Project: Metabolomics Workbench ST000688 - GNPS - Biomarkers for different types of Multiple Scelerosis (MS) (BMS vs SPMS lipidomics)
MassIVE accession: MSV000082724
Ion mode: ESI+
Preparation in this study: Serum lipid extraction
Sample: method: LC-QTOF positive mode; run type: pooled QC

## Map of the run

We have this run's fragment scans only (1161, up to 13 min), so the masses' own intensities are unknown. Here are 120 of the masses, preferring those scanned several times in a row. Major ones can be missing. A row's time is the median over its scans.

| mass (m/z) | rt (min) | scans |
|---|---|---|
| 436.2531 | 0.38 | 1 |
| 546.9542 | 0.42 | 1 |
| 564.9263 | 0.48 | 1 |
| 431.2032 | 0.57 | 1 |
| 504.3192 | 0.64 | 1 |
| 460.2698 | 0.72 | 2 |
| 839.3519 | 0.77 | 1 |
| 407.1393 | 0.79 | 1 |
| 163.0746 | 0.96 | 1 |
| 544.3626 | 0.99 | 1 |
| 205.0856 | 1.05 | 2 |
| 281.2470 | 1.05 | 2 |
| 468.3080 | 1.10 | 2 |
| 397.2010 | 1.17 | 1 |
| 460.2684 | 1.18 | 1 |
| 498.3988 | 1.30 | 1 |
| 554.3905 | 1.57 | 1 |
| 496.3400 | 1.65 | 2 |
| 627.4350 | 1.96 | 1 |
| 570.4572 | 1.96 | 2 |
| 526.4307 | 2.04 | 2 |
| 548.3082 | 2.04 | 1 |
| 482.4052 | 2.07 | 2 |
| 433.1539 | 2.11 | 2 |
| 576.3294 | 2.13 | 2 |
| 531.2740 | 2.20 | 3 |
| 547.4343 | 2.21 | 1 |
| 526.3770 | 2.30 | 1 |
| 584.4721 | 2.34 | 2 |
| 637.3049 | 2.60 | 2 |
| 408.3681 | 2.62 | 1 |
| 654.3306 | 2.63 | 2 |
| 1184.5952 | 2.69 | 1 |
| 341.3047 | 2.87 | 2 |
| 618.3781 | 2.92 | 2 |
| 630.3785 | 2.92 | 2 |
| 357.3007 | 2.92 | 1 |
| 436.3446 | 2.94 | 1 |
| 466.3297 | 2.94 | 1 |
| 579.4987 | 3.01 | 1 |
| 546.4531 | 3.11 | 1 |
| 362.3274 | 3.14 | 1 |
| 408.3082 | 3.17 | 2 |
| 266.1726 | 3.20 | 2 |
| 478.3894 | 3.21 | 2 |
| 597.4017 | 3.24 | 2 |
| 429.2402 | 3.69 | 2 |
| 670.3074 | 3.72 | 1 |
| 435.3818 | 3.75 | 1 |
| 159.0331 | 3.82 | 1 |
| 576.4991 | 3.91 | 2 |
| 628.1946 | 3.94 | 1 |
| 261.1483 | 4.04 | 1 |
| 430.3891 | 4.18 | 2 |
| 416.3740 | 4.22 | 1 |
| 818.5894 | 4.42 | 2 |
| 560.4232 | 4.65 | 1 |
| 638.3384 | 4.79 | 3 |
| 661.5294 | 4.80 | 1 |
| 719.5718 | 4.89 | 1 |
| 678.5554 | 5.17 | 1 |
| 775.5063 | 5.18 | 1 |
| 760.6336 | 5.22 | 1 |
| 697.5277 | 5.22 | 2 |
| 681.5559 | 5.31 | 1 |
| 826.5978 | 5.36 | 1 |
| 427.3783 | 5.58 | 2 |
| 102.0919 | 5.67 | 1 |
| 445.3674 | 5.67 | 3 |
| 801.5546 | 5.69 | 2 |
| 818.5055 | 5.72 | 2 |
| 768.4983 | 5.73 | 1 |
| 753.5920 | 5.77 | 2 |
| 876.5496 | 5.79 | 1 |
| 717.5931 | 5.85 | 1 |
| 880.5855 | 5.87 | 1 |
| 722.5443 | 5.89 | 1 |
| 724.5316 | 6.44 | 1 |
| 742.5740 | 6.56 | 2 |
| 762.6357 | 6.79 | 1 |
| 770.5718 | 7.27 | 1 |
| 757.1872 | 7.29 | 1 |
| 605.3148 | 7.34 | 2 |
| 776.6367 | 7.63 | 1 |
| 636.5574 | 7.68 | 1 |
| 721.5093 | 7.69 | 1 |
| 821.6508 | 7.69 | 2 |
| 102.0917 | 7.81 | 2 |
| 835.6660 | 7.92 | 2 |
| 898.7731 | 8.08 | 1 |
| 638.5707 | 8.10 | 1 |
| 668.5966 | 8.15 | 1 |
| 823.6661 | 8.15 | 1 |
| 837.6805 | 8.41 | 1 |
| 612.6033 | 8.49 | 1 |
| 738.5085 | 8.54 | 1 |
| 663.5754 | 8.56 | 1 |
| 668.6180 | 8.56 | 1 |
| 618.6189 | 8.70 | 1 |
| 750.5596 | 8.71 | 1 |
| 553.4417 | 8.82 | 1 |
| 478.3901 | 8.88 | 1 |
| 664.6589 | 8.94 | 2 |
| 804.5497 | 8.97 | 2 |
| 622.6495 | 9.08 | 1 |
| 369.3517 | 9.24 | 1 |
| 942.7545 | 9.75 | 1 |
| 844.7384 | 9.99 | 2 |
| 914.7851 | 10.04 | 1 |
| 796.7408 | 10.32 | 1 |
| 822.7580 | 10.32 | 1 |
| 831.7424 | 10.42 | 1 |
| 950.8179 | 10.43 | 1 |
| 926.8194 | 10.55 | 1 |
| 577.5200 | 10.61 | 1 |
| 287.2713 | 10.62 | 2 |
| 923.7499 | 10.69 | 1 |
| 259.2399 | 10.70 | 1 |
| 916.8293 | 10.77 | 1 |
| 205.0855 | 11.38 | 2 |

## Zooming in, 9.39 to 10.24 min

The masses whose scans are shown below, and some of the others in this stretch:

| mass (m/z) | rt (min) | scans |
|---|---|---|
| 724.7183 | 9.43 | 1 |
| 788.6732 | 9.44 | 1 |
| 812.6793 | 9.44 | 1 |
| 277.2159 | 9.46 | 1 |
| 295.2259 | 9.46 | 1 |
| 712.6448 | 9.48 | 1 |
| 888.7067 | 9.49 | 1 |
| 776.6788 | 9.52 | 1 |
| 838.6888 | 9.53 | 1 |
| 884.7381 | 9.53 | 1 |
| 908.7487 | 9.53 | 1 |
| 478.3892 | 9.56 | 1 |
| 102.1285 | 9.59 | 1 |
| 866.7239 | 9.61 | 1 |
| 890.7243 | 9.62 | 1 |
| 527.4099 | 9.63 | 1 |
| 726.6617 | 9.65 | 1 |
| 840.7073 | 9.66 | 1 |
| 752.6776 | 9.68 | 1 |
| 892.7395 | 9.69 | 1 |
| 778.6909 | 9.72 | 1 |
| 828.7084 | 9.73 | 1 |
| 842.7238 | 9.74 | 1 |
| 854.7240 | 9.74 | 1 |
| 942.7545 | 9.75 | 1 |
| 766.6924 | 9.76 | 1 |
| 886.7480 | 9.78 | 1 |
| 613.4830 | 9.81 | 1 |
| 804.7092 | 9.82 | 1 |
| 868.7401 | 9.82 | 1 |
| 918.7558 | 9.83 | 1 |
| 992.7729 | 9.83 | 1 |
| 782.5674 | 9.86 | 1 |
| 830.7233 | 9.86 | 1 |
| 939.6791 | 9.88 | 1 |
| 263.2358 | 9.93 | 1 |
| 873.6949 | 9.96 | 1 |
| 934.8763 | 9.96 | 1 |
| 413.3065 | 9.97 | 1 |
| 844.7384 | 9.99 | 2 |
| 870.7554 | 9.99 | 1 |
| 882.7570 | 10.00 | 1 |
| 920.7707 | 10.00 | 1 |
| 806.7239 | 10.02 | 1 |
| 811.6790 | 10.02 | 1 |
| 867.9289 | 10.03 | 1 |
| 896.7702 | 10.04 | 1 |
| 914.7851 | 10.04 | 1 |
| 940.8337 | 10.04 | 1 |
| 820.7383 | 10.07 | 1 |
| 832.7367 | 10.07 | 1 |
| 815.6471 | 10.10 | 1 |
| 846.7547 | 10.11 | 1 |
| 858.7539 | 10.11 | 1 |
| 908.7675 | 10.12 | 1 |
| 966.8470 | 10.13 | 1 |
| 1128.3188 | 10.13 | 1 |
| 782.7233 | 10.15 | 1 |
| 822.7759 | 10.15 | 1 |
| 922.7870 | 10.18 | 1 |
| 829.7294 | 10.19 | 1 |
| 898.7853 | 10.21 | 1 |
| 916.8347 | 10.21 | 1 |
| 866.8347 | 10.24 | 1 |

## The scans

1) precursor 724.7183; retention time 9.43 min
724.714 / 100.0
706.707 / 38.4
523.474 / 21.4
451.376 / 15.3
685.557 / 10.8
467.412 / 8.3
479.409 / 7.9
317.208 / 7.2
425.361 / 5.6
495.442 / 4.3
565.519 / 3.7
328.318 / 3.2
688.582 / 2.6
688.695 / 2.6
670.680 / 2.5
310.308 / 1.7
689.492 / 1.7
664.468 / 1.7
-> Likely formula C46H93NO4 ([M+H]+, ion C46H94NO4+).

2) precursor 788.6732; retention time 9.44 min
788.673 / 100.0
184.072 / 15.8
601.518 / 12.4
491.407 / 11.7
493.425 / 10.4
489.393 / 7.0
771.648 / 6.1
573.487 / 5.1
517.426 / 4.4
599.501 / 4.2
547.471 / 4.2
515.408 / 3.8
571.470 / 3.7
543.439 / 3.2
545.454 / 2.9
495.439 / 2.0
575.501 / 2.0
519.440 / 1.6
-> triacylglycerol; TG 46:4; C49H86O6; [M+NH4]+. Sum composition; the individual chains are not resolved.
Annotated peaks: 489.393 C31H53O4+ | 491.407 C31H55O4+ | 493.425 C31H57O4+ | 495.439 C31H59O4+ | 515.408 C33H55O4+ | 517.426 C33H57O4+ | 519.440 C33H59O4+ | 543.439 C35H59O4+ | 545.454 C35H61O4+ | 547.471 C35H63O4+ | 571.470 C37H63O4+ | 573.487 C37H65O4+ | 575.501 C37H67O4+ | 599.501 C39H67O4+ | 601.518 C39H69O4+ | 771.648 C49H87O6+ (NH3 lost) | 788.673 C49H90NO6+ precursor

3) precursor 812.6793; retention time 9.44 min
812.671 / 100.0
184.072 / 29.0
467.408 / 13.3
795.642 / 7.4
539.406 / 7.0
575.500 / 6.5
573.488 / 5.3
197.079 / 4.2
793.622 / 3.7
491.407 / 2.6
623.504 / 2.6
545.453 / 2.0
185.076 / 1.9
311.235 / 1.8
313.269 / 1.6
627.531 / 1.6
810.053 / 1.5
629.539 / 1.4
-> Lipid: TG 48:6 (C51H86O6, [M+NH4]+). Sum composition; the individual chains are not resolved.
Annotated peaks: 197.079 C10H13O4+ | 311.235 C22H31O+ | 467.408 C29H55O4+ | 491.407 C31H55O4+ | 539.406 C35H55O4+ | 545.453 C35H61O4+ | 573.488 C37H65O4+ | 575.500 C37H67O4+ | 623.504 C41H67O4+ | 627.531 C41H71O4+ | 812.671 C51H90NO6+ precursor

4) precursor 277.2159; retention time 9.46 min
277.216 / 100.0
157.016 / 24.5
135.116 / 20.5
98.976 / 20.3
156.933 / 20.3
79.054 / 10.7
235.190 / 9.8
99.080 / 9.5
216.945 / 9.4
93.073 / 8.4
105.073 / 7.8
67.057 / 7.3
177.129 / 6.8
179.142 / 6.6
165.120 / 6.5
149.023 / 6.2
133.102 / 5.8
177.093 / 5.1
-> Best ion formula, uncertain: C18H29O2+.

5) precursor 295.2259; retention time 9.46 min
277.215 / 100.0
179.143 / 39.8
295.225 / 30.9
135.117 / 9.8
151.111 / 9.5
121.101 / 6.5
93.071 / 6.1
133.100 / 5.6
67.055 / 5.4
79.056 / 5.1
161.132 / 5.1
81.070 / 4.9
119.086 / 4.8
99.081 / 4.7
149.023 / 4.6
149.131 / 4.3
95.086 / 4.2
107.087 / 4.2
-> The ion is C18H31O3+.
Annotated peaks: 81.070 C6H9+ | 93.071 C7H9+ | 95.086 C7H11+ | 99.081 C6H11O+ | 119.086 C9H11+ | 121.101 C9H13+ | 133.100 C10H13+ | 135.117 C10H15+ | 151.111 C10H15O+ | 161.132 C12H17+ | 179.143 C12H19O+ | 277.215 C18H29O2+ (H2O lost) | 295.225 C18H31O3+ precursor

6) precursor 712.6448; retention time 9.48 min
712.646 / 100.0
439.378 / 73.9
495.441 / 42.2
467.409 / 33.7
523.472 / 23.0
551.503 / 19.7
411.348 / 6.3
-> [M+NH4]+ of TG 40:0, C43H82O6 (rule-based lipid annotation).
Annotated peaks: 411.348 C25H47O4+ | 439.378 C27H51O4+ | 467.409 C29H55O4+ | 495.441 C31H59O4+ | 523.472 C33H63O4+ | 551.503 C35H67O4+ | 712.646 C43H86NO6+ precursor

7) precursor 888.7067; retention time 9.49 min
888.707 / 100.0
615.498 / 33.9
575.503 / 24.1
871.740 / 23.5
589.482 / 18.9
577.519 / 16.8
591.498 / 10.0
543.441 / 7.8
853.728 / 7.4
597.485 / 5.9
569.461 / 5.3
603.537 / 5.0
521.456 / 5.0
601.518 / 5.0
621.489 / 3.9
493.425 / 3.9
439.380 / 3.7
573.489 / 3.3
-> Best ion formula, uncertain: C57H94NO6+.
Annotated peaks: 493.425 C31H57O4+ | 521.456 C33H61O4+ | 543.441 C35H59O4+ | 573.489 C37H65O4+ | 575.503 C37H67O4+ | 577.519 C37H69O4+ | 589.482 C37H65O5+ | 591.498 C37H67O5+ | 597.485 C39H65O4+ | 601.518 C39H69O4+ | 615.498 C39H67O5+ | 621.489 C41H65O4+ | 888.707 C57H94NO6+ precursor

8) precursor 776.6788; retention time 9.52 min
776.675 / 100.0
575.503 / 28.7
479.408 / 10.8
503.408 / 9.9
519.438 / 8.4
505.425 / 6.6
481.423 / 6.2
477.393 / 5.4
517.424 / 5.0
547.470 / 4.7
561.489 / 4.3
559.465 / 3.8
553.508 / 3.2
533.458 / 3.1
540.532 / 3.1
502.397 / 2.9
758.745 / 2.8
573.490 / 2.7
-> triacylglycerol; TG 45:3; C48H86O6; [M+NH4]+. Only the total of carbons and double bonds is known.
Annotated peaks: 477.393 C30H53O4+ | 479.408 C30H55O4+ | 481.423 C30H57O4+ | 503.408 C32H55O4+ | 505.425 C32H57O4+ | 517.424 C33H57O4+ | 519.438 C33H59O4+ | 533.458 C34H61O4+ | 540.532 C34H70NO3+ | 547.470 C35H63O4+ | 561.489 C36H65O4+ | 573.490 C37H65O4+ | 575.503 C37H67O4+ | 776.675 C48H90NO6+ precursor

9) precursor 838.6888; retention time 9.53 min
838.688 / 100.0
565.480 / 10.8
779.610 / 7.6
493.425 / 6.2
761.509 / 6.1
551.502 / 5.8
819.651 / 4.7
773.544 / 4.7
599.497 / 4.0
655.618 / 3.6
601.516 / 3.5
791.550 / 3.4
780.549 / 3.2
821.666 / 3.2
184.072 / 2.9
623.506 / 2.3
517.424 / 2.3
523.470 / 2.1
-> The ion is C53H92NO6+.
Annotated peaks: 493.425 C31H57O4+ | 517.424 C33H57O4+ | 523.470 C33H63O4+ | 551.502 C35H67O4+ | 565.480 C35H65O5+ | 601.516 C39H69O4+ | 623.506 C41H67O4+ | 821.666 C53H89O6+ (NH3 lost) | 838.688 C53H92NO6+ precursor

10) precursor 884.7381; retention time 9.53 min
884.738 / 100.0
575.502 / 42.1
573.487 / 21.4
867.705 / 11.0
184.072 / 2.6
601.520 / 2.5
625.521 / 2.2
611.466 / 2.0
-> Best ion formula, uncertain: C55H98NO7+.
Annotated peaks: 573.487 C37H65O4+ | 575.502 C37H67O4+ | 601.520 C39H69O4+ | 611.466 C39H63O5+ | 625.521 C41H69O4+ | 867.705 C55H95O7+ (NH3 lost) | 884.738 C55H98NO7+ precursor

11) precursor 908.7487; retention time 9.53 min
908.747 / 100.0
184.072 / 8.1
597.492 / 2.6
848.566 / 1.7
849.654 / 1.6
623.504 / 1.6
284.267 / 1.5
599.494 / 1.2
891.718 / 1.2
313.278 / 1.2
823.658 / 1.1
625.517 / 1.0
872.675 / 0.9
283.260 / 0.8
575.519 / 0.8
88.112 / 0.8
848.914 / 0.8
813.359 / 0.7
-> Losses from the precursor: NH3 to 891.718. Fragments with one fitting formula: 88.112 C5H14N+.

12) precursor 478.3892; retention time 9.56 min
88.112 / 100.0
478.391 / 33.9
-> Best ion formula, uncertain: C29H52NO4+. Likely class: Steroids and steroid derivatives.
Annotated peaks: 88.112 C5H14N+ | 478.391 C29H52NO4+ precursor

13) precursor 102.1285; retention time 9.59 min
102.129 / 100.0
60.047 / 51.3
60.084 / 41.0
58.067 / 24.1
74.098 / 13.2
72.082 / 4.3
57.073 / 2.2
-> Best ion formula, uncertain: C6H16N+. Much of the strong signal is not assigned to this ion.

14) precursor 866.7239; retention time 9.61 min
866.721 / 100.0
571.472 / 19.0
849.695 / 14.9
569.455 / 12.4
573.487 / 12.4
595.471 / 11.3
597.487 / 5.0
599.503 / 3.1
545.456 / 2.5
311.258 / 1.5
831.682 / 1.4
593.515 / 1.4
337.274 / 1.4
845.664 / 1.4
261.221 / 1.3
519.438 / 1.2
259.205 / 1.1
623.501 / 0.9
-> [M+NH4]+ of TG 52:7, C55H92O6 (rule-based lipid annotation). Only the total of carbons and double bonds is known.
Annotated peaks: 259.205 C18H27O+ | 261.221 C18H29O+ | 311.258 C19H35O3+ | 337.274 C21H37O3+ | 519.438 C33H59O4+ | 545.456 C35H61O4+ | 569.455 C37H61O4+ | 571.472 C37H63O4+ | 573.487 C37H65O4+ | 593.515 C37H69O5+ | 595.471 C39H63O4+ | 597.487 C39H65O4+ | 599.503 C39H67O4+ | 623.501 C41H67O4+ | 831.682 C55H91O5+ (H2O + NH3 lost) | 849.695 C55H93O6+ (NH3 lost) | 866.721 C55H96NO6+ precursor

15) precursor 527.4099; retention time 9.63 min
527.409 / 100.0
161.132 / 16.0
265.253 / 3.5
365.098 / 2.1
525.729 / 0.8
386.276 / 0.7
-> Best ion formula, uncertain: C34H55O4+.
Annotated peaks: 161.132 C12H17+ | 265.253 C18H33O+ | 527.409 C34H55O4+ precursor

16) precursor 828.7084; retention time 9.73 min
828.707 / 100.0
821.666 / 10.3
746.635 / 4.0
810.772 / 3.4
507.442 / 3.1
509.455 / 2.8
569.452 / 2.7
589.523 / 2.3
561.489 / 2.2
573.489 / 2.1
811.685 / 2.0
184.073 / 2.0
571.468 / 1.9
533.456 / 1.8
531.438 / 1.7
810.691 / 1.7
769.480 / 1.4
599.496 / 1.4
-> Best ion formula, uncertain: C52H94NO6+. This scan alone may not settle the call.
Annotated peaks: 509.455 C32H61O4+ | 531.438 C34H59O4+ | 533.456 C34H61O4+ | 561.489 C36H65O4+ | 571.468 C37H63O4+ | 573.489 C37H65O4+ | 810.691 C52H92NO5+ (H2O lost) | 811.685 C52H91O6+ (NH3 lost) | 828.707 C52H94NO6+ precursor

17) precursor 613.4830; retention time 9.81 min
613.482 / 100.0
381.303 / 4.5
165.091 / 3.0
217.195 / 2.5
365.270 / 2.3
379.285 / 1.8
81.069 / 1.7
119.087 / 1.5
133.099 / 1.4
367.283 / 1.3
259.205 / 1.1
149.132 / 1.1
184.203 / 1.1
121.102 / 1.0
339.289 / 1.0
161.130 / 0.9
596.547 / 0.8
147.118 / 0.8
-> Best ion formula, uncertain: C39H65O5+.
Annotated peaks: 81.069 C6H9+ | 121.102 C9H13+ | 149.132 C11H17+ | 165.091 C10H13O2+ | 217.195 C16H25+ | 259.205 C18H27O+ | 339.289 C21H39O3+ | 365.270 C22H37O4+ | 367.283 C22H39O4+ | 379.285 C23H39O4+ | 613.482 C39H65O5+ precursor

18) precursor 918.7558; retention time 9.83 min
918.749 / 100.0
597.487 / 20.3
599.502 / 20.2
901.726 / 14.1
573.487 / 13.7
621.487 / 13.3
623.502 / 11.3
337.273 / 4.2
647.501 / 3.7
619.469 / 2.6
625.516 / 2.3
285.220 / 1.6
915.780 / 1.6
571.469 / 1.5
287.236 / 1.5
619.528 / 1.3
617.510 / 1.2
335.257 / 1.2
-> triacylglycerol; TG 56:9; C59H96O6; [M+NH4]+.
Annotated peaks: 285.220 C20H29O+ | 287.236 C20H31O+ | 335.257 C21H35O3+ | 337.273 C21H37O3+ | 571.469 C37H63O4+ | 573.487 C37H65O4+ | 597.487 C39H65O4+ | 599.502 C39H67O4+ | 617.510 C39H69O5+ | 619.469 C41H63O4+ | 619.528 C39H71O5+ | 621.487 C41H65O4+ | 623.502 C41H67O4+ | 625.516 C41H69O4+ | 647.501 C43H67O4+ | 901.726 C59H97O6+ (NH3 lost) | 918.749 C59H100NO6+ precursor

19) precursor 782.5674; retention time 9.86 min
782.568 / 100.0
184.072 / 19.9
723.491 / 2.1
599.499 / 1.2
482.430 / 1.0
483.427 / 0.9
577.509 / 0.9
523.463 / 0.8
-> Best ion formula, uncertain: C42H82NNaO8P+.
Annotated peaks: 482.430 C31H57NNaO+ | 723.491 C39H73NaO8P+ (C3H9N lost) | 782.568 C42H82NNaO8P+ precursor

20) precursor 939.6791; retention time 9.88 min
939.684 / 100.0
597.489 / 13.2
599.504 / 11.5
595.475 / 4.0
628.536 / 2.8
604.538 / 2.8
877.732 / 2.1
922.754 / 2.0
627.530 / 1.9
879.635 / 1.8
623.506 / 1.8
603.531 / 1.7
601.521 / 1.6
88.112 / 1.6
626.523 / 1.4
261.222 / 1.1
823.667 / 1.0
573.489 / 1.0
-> Comes out with scan 18, and the two masses fit one molecule, C59H96O6, as [M+NH4]+ there and [M+K]+ here. That would make the ion C59H96KO6+.
Annotated peaks: 261.222 C18H29O+ | 573.489 C37H65O4+ | 595.475 C39H63O4+ | 597.489 C39H65O4+ | 599.504 C39H67O4+ | 601.521 C39H69O4+ | 603.531 C39H71O4+ | 604.538 C39H72O4+• | 623.506 C41H67O4+ | 626.523 C41H70O4+• | 628.536 C43H73K+• | 823.667 C55H92KO2+ | 939.684 C59H96KO6+ precursor

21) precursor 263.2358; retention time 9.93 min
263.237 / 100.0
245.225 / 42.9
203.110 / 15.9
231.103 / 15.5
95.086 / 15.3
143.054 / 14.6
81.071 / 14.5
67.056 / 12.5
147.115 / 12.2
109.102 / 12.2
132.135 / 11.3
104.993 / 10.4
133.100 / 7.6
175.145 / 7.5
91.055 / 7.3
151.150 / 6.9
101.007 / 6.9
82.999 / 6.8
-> The ion is C18H31O+. This scan alone may not settle the call.

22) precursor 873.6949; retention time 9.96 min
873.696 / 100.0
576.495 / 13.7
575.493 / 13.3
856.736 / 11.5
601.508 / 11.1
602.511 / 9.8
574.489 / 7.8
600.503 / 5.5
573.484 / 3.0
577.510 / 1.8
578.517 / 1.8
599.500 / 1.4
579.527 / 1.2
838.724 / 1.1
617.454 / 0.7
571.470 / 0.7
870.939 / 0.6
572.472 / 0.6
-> The ion is C55H94NaO6+. This ion alone may not settle the call.

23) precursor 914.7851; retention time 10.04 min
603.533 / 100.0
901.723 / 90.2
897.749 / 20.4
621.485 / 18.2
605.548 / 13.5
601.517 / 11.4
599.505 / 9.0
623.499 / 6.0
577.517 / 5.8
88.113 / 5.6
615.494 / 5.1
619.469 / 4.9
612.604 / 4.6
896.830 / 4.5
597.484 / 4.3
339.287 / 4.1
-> Best ion formula, uncertain: C57H104NO7+.
Annotated peaks: 339.287 C21H39O3+ | 577.517 C37H69O4+ | 597.484 C39H65O4+ | 599.505 C39H67O4+ | 601.517 C39H69O4+ | 603.533 C39H71O4+ | 605.548 C39H73O4+ | 615.494 C39H67O5+ | 897.749 C57H101O7+ (NH3 lost)

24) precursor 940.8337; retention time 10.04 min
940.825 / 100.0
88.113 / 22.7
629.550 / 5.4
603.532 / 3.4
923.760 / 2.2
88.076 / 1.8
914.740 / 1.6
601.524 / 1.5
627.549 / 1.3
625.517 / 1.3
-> Best ion formula, uncertain: C60H110NO6+.
Annotated peaks: 603.532 C39H71O4+ | 625.517 C41H69O4+ | 629.550 C41H73O4+ | 940.825 C60H110NO6+ precursor

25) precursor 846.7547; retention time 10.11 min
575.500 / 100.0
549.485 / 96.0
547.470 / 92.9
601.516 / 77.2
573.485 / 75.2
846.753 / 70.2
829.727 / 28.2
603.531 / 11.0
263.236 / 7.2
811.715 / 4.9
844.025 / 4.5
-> triacylglycerol; TG 50:3; C53H96O6; [M+NH4]+.
Annotated peaks: 263.236 C18H31O+ | 547.470 C35H63O4+ | 549.485 C35H65O4+ | 573.485 C37H65O4+ | 575.500 C37H67O4+ | 601.516 C39H69O4+ | 603.531 C39H71O4+ | 811.715 C53H95O5+ (H2O + NH3 lost) | 829.727 C53H97O6+ (NH3 lost) | 846.753 C53H100NO6+ precursor

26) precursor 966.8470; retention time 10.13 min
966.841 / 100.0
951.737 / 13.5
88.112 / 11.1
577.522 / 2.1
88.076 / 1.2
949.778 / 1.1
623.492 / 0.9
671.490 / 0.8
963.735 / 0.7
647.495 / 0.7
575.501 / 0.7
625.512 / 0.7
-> Best ion formula, uncertain: C62H112NO6+. This scan alone may not settle the call.

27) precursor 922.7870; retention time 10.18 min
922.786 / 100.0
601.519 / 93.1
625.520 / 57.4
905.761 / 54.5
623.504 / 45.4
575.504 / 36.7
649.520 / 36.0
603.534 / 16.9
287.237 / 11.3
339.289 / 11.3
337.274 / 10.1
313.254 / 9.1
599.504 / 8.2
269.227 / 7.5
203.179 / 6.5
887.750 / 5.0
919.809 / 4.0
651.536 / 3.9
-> triacylglycerol; TG 56:7; C59H100O6; [M+NH4]+. Sum composition; the individual chains are not resolved.
Annotated peaks: 203.179 C15H23+ | 269.227 C20H29+ | 287.237 C20H31O+ | 313.254 C22H33O+ | 337.274 C21H37O3+ | 339.289 C21H39O3+ | 575.504 C37H67O4+ | 599.504 C39H67O4+ | 601.519 C39H69O4+ | 603.534 C39H71O4+ | 623.504 C41H67O4+ | 625.520 C41H69O4+ | 649.520 C43H69O4+ | 651.536 C43H71O4+ | 887.750 C59H99O5+ (H2O + NH3 lost) | 905.761 C59H101O6+ (NH3 lost) | 922.786 C59H104NO6+ precursor

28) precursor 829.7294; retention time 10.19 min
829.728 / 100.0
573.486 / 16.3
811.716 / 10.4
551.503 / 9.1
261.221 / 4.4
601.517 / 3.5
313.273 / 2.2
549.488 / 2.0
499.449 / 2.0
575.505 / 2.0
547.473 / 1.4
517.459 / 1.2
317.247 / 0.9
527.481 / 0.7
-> Comes out with scan 25, and the two masses fit one molecule, C53H96O6, as [M+NH4]+ there and [M+H]+ here. That would make the ion C53H97O6+.
Annotated peaks: 261.221 C18H29O+ | 313.273 C19H37O3+ | 317.247 C21H33O2+ | 499.449 C34H59O2+ | 517.459 C34H61O3+ | 527.481 C36H63O2+ | 547.473 C35H63O4+ | 549.488 C35H65O4+ | 551.503 C35H67O4+ | 573.486 C37H65O4+ | 575.505 C37H67O4+ | 601.517 C39H69O4+ | 811.716 C53H95O5+ (H2O lost) | 829.728 C53H97O6+ precursor

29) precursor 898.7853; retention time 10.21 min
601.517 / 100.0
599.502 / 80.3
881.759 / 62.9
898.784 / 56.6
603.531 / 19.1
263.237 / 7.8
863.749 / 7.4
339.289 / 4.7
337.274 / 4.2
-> Lipid: TG 54:5 (C57H100O6, [M+NH4]+).
Annotated peaks: 263.237 C18H31O+ | 337.274 C21H37O3+ | 339.289 C21H39O3+ | 599.502 C39H67O4+ | 601.517 C39H69O4+ | 603.531 C39H71O4+ | 863.749 C57H99O5+ (H2O + NH3 lost) | 881.759 C57H101O6+ (NH3 lost) | 898.784 C57H104NO6+ precursor

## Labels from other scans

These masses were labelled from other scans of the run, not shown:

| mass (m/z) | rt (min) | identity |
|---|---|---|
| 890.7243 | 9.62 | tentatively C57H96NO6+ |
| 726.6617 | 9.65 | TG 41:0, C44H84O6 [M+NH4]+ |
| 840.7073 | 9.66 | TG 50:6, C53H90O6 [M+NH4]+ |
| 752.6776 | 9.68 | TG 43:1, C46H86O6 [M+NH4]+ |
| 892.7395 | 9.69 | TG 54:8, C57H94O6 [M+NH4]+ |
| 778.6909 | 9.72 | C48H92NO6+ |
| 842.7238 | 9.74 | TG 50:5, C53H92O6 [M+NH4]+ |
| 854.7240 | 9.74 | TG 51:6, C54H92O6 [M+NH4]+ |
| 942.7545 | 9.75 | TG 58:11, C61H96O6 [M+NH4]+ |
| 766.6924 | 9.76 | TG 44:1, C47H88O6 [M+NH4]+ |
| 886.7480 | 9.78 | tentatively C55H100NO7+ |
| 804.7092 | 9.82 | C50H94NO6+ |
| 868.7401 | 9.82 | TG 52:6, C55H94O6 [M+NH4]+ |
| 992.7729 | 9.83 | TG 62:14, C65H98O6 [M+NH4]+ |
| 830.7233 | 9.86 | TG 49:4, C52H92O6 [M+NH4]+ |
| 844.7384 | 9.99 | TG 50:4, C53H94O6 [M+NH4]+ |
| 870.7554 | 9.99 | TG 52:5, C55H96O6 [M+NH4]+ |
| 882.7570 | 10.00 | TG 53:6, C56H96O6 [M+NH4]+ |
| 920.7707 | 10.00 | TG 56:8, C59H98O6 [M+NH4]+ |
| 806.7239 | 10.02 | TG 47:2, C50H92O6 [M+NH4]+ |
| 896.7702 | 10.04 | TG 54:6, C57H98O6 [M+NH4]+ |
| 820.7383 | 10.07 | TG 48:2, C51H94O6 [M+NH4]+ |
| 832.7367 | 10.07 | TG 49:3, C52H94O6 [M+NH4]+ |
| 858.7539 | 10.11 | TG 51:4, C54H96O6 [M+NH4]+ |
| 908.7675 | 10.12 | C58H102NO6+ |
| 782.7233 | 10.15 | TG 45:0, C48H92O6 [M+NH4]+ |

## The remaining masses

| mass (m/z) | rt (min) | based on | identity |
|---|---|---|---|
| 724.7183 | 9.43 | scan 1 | probably C46H93NO4 [M+H]+ |
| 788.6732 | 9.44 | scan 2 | TG 46:4, C49H86O6 [M+NH4]+ |
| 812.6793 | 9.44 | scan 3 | TG 48:6, C51H86O6 [M+NH4]+ |
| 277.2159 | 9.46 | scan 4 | tentatively C18H29O2+ |
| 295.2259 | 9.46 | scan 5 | C18H31O3+ |
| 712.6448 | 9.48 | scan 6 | TG 40:0, C43H82O6 [M+NH4]+ |
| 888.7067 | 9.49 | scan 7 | tentatively C57H94NO6+ |
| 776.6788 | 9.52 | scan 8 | TG 45:3, C48H86O6 [M+NH4]+ |
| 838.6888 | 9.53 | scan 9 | C53H92NO6+ |
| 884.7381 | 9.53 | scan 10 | tentatively C55H98NO7+ |
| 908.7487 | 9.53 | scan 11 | unknown |
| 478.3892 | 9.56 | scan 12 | tentatively C29H52NO4+ |
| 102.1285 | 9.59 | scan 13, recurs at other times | tentatively C6H16N+ (the spectrum may be mixed) (perhaps background, or a peak's tail) |
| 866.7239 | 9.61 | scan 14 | TG 52:7, C55H92O6 [M+NH4]+ |
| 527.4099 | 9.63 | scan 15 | tentatively C34H55O4+ |
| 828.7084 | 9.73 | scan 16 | tentatively C52H94NO6+ |
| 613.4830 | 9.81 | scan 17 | tentatively C39H65O5+ |
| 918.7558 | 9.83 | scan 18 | TG 56:9, C59H96O6 [M+NH4]+ |
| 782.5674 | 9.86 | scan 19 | tentatively C42H82NNaO8P+ |
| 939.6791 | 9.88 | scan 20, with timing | probably [M+K]+ of the molecule that gives 918.7558 (TG 56:9) |
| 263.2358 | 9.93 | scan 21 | probably C18H31O+ |
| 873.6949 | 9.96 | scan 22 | probably C55H94NaO6+ |
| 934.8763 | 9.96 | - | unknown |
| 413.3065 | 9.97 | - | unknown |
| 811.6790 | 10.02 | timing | probably [M+Na]+ of the molecule that gives 806.7239 (TG 47:2) |
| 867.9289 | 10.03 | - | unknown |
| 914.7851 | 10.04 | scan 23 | tentatively C57H104NO7+ |
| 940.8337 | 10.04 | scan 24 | tentatively C60H110NO6+ |
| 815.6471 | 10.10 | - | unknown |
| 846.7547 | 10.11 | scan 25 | TG 50:3, C53H96O6 [M+NH4]+ |
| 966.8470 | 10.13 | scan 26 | tentatively C62H112NO6+ |
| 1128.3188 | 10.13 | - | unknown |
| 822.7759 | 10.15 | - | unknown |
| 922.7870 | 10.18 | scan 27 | TG 56:7, C59H100O6 [M+NH4]+ |
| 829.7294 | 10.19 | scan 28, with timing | probably [M+H]+ of the molecule that gives 846.7547 (TG 50:3) |
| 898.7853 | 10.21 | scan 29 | TG 54:5, C57H100O6 [M+NH4]+ |
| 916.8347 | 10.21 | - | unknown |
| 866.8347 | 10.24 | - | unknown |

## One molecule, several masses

- At 9.83 min, 2 masses probably come from one molecule, TG 56:9 (C59H96O6): 918.7558 [M+NH4]+ and 939.6791 [M+K]+.
- At 10.02 min, 2 masses probably come from one molecule, TG 47:2 (C50H92O6): 806.7239 [M+NH4]+ and 811.6790 [M+Na]+.
- At 10.11 min, 2 masses probably come from one molecule, TG 50:3 (C53H96O6): 846.7547 [M+NH4]+ and 829.7294 [M+H]+.